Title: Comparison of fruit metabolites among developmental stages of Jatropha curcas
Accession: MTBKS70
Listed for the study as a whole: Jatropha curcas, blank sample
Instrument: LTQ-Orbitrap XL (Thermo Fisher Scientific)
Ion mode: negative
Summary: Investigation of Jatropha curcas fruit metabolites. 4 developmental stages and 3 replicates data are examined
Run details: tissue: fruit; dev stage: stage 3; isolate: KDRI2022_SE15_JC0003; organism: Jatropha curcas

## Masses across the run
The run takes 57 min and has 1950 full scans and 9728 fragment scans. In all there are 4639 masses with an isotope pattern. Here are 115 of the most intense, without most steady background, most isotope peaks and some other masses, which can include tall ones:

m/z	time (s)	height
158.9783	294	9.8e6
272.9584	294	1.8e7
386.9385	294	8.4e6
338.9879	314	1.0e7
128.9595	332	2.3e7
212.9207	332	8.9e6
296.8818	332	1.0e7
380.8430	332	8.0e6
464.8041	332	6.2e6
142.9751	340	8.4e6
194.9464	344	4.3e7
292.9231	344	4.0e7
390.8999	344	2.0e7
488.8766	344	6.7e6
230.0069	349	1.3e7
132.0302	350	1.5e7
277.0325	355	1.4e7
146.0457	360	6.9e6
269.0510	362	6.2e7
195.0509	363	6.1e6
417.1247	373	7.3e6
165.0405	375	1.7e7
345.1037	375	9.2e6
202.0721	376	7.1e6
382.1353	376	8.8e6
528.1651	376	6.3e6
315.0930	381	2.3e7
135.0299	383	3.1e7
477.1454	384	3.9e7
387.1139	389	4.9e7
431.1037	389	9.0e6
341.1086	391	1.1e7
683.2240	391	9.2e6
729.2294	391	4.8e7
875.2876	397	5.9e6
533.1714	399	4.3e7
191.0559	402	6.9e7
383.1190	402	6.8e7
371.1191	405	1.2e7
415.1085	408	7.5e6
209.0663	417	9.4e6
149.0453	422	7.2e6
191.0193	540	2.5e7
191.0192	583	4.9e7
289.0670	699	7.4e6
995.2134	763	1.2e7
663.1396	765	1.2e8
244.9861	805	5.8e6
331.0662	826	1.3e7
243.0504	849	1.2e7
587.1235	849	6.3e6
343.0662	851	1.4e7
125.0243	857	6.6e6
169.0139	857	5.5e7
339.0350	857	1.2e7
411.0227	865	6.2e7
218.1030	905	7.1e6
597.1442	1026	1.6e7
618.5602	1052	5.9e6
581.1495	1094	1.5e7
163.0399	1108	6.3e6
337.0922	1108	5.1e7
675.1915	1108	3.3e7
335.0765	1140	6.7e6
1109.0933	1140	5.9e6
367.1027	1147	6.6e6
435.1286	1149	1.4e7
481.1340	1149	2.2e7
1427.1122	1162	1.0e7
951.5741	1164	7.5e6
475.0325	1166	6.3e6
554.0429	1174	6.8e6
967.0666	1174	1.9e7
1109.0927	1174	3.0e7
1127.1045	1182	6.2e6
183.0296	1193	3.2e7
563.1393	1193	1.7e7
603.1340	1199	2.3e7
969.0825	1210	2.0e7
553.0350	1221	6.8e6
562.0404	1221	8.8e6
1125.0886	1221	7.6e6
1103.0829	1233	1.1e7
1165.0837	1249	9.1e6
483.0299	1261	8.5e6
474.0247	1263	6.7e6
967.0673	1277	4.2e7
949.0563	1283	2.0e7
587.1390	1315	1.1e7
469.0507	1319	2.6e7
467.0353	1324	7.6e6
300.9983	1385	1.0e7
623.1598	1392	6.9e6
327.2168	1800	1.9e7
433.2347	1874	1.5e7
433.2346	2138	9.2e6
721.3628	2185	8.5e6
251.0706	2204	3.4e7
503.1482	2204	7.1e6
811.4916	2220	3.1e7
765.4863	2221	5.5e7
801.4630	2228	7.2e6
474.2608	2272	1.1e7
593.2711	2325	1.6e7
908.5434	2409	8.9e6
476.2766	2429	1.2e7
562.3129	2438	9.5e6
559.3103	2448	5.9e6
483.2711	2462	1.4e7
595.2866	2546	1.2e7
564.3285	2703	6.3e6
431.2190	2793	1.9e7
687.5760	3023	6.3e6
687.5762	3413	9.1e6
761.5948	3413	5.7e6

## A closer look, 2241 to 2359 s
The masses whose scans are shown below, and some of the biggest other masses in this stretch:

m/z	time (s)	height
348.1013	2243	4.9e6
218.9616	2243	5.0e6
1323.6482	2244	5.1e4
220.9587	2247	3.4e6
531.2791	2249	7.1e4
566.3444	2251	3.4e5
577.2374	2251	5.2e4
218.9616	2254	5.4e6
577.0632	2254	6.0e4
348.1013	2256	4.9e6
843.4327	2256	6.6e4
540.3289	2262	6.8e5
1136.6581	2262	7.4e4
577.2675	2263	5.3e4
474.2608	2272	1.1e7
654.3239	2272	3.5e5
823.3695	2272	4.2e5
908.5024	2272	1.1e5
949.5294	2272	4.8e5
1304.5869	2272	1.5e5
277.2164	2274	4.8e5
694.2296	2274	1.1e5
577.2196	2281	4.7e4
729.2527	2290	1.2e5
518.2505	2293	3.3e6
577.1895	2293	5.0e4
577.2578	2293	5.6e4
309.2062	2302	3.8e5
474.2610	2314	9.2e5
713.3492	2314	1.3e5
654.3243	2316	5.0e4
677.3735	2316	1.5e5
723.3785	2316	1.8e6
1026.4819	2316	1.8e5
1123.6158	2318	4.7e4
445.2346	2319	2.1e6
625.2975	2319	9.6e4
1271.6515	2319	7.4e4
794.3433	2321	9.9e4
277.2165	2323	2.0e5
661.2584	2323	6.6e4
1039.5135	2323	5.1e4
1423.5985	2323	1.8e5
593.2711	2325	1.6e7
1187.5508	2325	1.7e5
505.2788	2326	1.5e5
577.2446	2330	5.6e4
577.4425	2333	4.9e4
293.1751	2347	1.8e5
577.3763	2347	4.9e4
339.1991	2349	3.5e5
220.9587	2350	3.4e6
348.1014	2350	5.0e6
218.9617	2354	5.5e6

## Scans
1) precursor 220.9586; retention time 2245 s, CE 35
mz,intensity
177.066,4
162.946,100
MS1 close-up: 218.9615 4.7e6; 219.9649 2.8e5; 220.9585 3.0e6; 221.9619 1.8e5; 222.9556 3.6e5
Composition C8H5Cl2O3-; not identified further. The selected precursor is its M+2 isotope peak.

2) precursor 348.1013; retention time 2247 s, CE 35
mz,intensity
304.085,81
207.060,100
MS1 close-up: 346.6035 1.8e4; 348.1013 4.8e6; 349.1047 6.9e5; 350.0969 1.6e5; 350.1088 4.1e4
[M-H]- of C16H19N3O4S; a weak lead is Ampicillin, CC1(C)SC2C(NC(=O)C(N)c3ccccc3)C(=O)N2C1C(=O)O or something close to it. A better scan would help confirm this.
Peak formulas, by exact mass:
207.060: C10H11N2OS-

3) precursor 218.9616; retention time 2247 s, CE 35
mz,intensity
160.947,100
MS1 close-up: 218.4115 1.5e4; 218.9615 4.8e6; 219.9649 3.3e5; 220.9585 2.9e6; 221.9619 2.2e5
Best ion formula, uncertain: C8H5Cl2O3-. Much of the strong signal is not assigned to this ion.

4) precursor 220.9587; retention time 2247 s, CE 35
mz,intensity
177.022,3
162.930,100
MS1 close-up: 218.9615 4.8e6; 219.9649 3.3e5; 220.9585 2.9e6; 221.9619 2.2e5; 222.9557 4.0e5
Composition C8H5Cl2O3-; not identified further. The selected precursor is its M+2 isotope peak.

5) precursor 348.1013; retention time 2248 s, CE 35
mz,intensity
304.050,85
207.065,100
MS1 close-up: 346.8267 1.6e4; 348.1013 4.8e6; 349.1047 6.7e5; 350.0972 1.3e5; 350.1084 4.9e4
[M-H]- of C16H19N3O4S; a weak lead is Ampicillin, CC1(C)SC2C(NC(=O)C(N)c3ccccc3)C(=O)N2C1C(=O)O or something close to it. A better scan would help confirm this.

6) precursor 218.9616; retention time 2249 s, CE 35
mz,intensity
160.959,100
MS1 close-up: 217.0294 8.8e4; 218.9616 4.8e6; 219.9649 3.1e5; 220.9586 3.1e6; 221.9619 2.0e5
Composition C8H5Cl2O3-; not identified further. A better scan would help confirm this. Much of the strong signal is not assigned to this ion.

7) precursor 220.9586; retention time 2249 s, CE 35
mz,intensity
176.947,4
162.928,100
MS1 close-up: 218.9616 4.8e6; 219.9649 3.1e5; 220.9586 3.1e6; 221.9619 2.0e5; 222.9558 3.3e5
Composition C8H5Cl2O3-; not identified further. The selected precursor is its M+2 isotope peak.

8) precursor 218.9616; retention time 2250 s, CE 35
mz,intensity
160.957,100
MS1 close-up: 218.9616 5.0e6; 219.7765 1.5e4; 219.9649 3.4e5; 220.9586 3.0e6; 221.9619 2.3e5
Composition C8H5Cl2O3-; not identified further. Likely class: Benzene and substituted derivatives.
Peak formulas, by exact mass:
160.957: C6H3Cl2O- (C2H2O2 lost)

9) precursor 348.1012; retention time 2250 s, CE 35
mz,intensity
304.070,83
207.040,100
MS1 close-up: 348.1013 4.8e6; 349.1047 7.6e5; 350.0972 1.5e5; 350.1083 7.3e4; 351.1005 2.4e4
[M-H]- of C16H19N3O4S; a weak lead is Ampicillin, CC1(C)SC2C(NC(=O)C(N)c3ccccc3)C(=O)N2C1C(=O)O or something close to it. A better scan would help confirm this.
Peak formulas, by exact mass:
207.040: C9H7N2O4-

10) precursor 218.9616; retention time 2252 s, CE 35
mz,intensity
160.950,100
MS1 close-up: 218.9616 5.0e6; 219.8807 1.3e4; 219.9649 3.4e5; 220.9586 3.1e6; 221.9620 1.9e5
Composition C8H5Cl2O3-; not identified further. A better scan would help confirm this. Much of the strong signal is not assigned to this ion.

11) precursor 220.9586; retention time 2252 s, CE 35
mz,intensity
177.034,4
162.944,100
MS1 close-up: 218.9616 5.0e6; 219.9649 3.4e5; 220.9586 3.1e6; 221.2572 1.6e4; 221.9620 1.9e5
Composition C8H5Cl2O3-; not identified further. The selected precursor is its M+2 isotope peak.

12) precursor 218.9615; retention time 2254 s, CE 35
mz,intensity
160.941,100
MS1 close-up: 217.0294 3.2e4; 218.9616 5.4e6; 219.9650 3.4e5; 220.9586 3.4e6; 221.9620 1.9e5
Composition C8H5Cl2O3-; not identified further. A better scan would help confirm this. Much of the strong signal is not assigned to this ion.

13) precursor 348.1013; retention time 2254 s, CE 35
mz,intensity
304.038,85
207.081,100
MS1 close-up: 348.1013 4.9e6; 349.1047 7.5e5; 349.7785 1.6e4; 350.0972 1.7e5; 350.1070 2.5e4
Best ion formula, uncertain: C16H18N3O4S-. A better scan would help confirm this.

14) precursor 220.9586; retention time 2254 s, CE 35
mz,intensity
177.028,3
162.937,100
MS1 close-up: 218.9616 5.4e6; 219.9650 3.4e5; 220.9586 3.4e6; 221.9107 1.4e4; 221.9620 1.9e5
Tentatively 2,4-Dichlorophenoxyacetic acid, O=C(O)COc1ccc(Cl)cc1Cl (C8H6Cl2O3, [M-H]-). Likely class: Benzene and substituted derivatives. The selected precursor is its M+2 isotope peak.

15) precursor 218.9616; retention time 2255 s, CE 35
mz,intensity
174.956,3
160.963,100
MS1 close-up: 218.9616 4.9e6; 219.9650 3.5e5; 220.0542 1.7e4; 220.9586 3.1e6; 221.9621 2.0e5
Composition C8H5Cl2O3-; not identified further. A better scan would help confirm this. Much of the strong signal is not assigned to this ion.

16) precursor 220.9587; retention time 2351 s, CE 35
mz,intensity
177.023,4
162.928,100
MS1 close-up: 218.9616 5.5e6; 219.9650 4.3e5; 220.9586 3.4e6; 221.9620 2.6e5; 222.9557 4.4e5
Composition C8H5Cl2O3-; not identified further. The selected precursor is its M+2 isotope peak.

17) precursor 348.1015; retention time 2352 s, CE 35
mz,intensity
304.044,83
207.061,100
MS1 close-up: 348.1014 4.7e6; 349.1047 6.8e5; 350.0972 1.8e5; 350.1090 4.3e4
[M-H]- of C16H19N3O4S; a weak lead is Ampicillin, CC1(C)SC2C(NC(=O)C(N)c3ccccc3)C(=O)N2C1C(=O)O or something close to it. A better scan would help confirm this.
Peak formulas, by exact mass:
207.061: C10H11N2OS-

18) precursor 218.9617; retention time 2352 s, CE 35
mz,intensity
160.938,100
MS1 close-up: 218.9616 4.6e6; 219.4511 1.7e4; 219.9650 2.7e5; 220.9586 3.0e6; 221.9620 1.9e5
Best ion formula, uncertain: C8H5Cl2O3-. Much of the strong signal is not assigned to this ion.

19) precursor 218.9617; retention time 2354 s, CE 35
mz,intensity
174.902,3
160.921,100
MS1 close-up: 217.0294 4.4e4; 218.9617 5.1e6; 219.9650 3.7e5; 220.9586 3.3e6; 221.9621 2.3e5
Composition C8H5Cl2O3-; not identified further. A better scan would help confirm this. Much of the strong signal is not assigned to this ion.

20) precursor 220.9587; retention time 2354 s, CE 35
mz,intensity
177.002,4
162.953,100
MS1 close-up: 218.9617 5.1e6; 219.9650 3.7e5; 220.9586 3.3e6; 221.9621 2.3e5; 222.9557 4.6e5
Composition C8H5Cl2O3-; not identified further. The selected precursor is its M+2 isotope peak.

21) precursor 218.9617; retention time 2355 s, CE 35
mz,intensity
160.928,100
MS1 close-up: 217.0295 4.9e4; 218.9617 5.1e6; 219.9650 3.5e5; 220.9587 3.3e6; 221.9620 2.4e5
Composition C8H5Cl2O3-; not identified further. A better scan would help confirm this. Much of the strong signal is not assigned to this ion.

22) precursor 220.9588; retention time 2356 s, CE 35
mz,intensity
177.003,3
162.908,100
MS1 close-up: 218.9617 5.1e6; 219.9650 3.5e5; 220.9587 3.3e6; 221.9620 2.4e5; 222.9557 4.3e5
Best ion formula, uncertain: C8H5Cl2O3-. The selected precursor is its M+2 isotope peak.

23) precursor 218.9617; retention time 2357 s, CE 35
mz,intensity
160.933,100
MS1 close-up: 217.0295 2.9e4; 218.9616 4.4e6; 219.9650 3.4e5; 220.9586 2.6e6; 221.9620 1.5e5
Composition C8H5Cl2O3-; not identified further. A better scan would help confirm this. Much of the strong signal is not assigned to this ion.

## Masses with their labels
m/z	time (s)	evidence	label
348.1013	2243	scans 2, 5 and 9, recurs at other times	tentatively Ampicillin or an isomer, C16H19N3O4S [M-H]- (perhaps background, or a peak's tail)
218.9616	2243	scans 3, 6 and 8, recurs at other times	tentatively C8H5Cl2O3- (the spectrum may be mixed) (perhaps background, or a peak's tail)
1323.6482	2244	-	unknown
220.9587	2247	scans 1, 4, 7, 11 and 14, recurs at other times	perhaps an isotope peak of C8H5Cl2O3- (perhaps background, or a peak's tail)
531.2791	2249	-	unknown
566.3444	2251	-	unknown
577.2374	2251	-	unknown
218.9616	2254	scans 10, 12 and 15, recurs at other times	probably C8H5Cl2O3- (the spectrum may be mixed) (perhaps background, or a peak's tail)
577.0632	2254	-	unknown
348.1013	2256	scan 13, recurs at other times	tentatively C16H18N3O4S- (perhaps background, or a peak's tail)
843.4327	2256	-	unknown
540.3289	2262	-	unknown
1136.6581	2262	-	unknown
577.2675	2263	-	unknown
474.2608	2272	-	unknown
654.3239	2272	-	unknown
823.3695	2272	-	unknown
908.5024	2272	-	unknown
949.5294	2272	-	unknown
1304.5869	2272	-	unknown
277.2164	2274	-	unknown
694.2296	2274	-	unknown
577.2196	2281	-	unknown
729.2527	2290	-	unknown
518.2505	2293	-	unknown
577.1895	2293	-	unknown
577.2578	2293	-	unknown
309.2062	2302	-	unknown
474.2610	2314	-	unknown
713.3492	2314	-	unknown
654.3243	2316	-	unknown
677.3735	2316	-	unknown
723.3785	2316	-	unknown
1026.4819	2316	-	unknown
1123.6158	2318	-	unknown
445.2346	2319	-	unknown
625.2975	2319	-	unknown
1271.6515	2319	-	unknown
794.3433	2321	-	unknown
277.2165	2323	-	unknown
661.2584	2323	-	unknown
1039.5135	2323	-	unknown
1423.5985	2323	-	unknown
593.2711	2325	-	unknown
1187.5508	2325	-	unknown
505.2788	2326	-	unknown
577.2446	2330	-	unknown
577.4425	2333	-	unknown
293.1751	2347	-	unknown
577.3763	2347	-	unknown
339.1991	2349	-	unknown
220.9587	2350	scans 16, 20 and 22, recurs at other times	perhaps an isotope peak of C8H5Cl2O3- (perhaps background, or a peak's tail)
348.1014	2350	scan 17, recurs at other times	tentatively Ampicillin or an isomer, C16H19N3O4S [M-H]- (perhaps background, or a peak's tail)
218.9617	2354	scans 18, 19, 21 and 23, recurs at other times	tentatively C8H5Cl2O3- (the spectrum may be mixed) (perhaps background, or a peak's tail)